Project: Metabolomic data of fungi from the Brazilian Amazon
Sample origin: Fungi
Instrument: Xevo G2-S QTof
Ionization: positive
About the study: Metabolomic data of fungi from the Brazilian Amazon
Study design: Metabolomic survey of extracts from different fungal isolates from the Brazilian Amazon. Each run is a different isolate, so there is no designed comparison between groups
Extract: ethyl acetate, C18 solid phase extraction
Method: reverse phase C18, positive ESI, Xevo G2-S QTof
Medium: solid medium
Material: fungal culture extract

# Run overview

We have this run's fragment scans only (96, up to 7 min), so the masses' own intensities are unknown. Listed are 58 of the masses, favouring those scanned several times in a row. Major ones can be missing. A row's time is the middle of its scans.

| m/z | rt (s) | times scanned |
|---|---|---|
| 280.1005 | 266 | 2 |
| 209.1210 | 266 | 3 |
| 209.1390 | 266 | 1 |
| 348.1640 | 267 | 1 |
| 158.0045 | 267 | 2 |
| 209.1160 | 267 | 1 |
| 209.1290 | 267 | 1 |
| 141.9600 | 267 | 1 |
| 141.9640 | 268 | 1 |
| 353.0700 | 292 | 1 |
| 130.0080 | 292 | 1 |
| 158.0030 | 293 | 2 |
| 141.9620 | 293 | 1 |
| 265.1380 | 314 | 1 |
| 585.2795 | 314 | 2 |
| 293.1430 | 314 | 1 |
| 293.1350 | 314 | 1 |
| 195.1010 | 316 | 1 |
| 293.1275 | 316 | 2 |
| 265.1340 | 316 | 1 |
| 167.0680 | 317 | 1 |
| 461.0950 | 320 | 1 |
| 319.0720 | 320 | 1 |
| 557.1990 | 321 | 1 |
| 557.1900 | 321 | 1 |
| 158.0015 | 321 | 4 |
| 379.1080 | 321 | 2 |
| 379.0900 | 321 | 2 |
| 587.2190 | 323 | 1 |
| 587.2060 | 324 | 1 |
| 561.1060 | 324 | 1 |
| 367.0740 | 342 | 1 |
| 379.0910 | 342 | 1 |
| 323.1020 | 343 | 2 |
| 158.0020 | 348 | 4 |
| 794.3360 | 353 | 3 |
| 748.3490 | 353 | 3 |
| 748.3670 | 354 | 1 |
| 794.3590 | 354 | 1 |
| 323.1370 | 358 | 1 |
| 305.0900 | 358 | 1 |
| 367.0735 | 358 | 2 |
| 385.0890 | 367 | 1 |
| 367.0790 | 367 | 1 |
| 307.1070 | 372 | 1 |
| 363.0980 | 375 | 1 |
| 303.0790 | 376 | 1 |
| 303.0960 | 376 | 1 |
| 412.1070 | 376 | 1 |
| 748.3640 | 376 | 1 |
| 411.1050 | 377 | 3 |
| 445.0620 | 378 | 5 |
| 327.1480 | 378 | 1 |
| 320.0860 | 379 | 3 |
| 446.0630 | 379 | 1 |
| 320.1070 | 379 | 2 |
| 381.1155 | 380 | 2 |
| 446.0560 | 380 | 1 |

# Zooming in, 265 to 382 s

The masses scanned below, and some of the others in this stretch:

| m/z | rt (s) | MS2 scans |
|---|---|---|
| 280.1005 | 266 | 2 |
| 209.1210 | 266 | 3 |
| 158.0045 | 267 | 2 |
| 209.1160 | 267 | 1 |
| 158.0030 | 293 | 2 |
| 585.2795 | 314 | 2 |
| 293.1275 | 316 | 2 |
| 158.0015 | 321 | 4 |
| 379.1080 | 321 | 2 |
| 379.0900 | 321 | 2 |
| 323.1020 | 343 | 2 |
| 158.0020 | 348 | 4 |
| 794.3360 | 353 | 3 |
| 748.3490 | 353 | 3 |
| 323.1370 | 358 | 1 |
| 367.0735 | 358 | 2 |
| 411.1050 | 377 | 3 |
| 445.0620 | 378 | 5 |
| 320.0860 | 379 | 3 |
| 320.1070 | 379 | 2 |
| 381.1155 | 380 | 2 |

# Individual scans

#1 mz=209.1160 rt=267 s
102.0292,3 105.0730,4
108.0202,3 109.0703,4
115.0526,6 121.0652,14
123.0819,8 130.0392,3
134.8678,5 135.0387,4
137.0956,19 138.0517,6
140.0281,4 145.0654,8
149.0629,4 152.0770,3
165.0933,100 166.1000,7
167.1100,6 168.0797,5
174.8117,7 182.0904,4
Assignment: Tentative composition C12H17O3+. Much of the strong signal is not assigned to this ion.

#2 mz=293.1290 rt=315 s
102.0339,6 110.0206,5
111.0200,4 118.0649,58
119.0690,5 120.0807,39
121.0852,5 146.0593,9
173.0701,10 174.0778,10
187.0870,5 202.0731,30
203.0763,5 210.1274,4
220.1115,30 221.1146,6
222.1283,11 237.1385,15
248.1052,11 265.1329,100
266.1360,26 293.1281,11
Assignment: [M+H]+ of C18H16N2O2; best candidate, uncertain: 3-benzyl-6-(phenylmethylidene)piperazine-2,5-dione, O=C1NC(Cc2ccccc2)C(=O)NC1=Cc1ccccc1.
Assigned peaks:
102.0339 C7H4N+
111.0200 C4H3N2O2+
118.0649 C8H8N+
120.0807 C8H10N+
146.0593 C9H8NO+
173.0701 C10H9N2O+
187.0870 C11H11N2O+
202.0731 C11H10N2O2+•
210.1274 C15H16N+ loss of C3HNO2
220.1115 C16H14N+ loss of C2H3NO2
222.1283 C16H16N+ loss of C2HNO2
237.1385 C16H17N2+ loss of C2O2
265.1329 C17H17N2O+ loss of CO
293.1281 C18H17N2O2+ (precursor)
Chance of each structure for C18H16N2O2 [M+H]+:
3-benzyl-6-(phenylmethylidene)piperazine-2,5-dione, O=C1NC(Cc2ccccc2)C(=O)NC1=Cc1ccccc1 0.52
none of these 0.48

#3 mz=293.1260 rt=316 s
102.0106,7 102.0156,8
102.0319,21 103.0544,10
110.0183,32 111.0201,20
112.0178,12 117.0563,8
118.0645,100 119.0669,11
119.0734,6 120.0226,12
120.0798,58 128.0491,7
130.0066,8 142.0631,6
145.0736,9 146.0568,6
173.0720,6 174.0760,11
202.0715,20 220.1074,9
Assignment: [M+H]+ of C18H16N2O2; best candidate, uncertain: 3-benzyl-6-(phenylmethylidene)piperazine-2,5-dione, O=C1NC(Cc2ccccc2)C(=O)NC1=Cc1ccccc1. A better scan would help confirm this.
Assigned peaks:
103.0544 C8H7+
111.0201 C4H3N2O2+
118.0645 C8H8N+
120.0798 C8H10N+
128.0491 C9H6N+
173.0720 C10H9N2O+
Chance of each structure for C18H16N2O2 [M+H]+:
3-benzyl-6-(phenylmethylidene)piperazine-2,5-dione, O=C1NC(Cc2ccccc2)C(=O)NC1=Cc1ccccc1 0.50
none of these 0.50

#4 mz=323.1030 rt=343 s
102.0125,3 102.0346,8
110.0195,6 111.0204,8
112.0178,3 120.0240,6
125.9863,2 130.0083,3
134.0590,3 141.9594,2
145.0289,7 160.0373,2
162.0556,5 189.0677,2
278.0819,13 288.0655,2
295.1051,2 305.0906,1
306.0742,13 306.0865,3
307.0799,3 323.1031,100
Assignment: Tentative composition C18H15N2O4+.
Assigned peaks:
102.0346 C7H4N+
134.0590 C8H8NO+
145.0289 C9H5O2+
162.0556 C9H8NO2+
278.0819 C17H12NO3+ loss of CH3NO
288.0655 C18H10NO3+ loss of H2O + NH3
305.0906 C18H13N2O3+ loss of H2O
306.0742 C18H12NO4+ loss of NH3
323.1031 C18H15N2O4+ (precursor)

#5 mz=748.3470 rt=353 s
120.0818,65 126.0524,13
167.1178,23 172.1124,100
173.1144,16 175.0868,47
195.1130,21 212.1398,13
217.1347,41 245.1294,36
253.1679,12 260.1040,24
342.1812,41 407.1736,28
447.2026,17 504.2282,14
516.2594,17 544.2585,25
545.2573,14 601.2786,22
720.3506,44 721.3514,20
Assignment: Tentative composition C41H46N7O7+.
Assigned peaks:
120.0818 C8H10N+
167.1178 C9H15N2O+
172.1124 C12H14N+
175.0868 C10H11N2O+
195.1130 C10H15N2O2+
212.1398 C10H18N3O2+
217.1347 C13H17N2O+
245.1294 C14H17N2O2+
260.1040 C13H14N3O3+
342.1812 C19H24N3O3+
447.2026 C25H27N4O4+
504.2282 C32H30N3O3+
720.3506 C40H46N7O6+ loss of CO

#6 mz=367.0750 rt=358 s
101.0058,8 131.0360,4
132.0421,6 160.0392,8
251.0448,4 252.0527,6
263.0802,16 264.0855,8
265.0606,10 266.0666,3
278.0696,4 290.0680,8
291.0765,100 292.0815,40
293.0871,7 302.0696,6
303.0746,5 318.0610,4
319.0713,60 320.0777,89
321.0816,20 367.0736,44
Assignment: Likely metal adduct ion.

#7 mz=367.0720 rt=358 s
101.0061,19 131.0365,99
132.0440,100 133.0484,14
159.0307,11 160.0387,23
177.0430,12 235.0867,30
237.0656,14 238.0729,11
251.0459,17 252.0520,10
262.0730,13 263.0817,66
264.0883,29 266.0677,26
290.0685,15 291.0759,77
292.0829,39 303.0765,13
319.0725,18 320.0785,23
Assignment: Likely metal adduct ion.

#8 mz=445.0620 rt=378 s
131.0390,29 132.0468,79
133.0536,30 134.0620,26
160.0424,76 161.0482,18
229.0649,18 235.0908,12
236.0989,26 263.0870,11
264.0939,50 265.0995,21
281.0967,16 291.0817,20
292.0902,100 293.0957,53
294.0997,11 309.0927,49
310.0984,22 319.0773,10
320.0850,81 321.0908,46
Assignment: Reads as calcium adduct ion (CaC16H21O12+).

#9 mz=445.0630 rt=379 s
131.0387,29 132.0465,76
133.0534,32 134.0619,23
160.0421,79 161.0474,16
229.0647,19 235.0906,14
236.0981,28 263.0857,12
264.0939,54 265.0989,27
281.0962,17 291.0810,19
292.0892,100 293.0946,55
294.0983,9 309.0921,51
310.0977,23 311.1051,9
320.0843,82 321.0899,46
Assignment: Reads as calcium adduct ion (CaC16H21O12+).

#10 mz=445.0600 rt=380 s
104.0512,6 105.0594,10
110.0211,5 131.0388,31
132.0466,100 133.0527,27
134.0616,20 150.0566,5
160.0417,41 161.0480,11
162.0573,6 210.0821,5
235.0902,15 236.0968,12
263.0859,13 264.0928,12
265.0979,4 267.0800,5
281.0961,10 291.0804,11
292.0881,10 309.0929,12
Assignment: Reads as calcium adduct ion (CaC16H21O12+).

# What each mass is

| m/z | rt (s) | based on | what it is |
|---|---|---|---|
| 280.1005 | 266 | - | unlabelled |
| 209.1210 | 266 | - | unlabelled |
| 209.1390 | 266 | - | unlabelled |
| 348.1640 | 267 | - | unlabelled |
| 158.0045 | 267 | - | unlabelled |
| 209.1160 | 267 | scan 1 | tentatively C12H17O3+ (the spectrum may be mixed) |
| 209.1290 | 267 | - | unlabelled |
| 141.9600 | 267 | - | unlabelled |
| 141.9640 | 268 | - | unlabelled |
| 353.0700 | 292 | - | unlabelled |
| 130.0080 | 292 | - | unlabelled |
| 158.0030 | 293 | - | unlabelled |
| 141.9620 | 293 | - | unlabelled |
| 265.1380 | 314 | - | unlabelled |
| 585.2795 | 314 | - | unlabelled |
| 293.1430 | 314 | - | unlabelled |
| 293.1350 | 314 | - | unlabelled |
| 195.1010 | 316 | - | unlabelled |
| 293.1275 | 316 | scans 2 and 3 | tentatively 3-benzyl-6-(phenylmethylidene)piperazine-2,5-dione, C18H16N2O2 [M+H]+ |
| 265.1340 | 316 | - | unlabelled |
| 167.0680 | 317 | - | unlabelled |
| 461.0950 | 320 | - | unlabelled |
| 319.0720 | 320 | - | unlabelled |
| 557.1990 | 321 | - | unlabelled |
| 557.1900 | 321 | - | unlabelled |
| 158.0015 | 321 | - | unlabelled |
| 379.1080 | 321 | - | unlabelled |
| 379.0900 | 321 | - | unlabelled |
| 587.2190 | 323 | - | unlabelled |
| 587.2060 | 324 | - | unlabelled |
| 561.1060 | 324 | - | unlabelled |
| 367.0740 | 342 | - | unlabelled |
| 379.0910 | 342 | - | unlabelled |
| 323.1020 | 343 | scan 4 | tentatively C18H15N2O4+ |
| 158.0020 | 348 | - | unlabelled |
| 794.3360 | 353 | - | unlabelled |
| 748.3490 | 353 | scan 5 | tentatively C41H46N7O7+ |
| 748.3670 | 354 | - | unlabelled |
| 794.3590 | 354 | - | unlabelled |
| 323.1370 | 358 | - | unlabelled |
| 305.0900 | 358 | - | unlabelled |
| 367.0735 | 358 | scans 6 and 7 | probably a metal adduct ion |
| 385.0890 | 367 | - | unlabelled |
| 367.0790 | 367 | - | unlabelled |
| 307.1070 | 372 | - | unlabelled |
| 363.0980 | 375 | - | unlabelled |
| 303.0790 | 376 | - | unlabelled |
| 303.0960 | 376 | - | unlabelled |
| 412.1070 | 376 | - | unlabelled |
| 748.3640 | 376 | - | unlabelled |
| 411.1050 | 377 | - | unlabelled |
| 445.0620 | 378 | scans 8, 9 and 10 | probably a calcium adduct ion |
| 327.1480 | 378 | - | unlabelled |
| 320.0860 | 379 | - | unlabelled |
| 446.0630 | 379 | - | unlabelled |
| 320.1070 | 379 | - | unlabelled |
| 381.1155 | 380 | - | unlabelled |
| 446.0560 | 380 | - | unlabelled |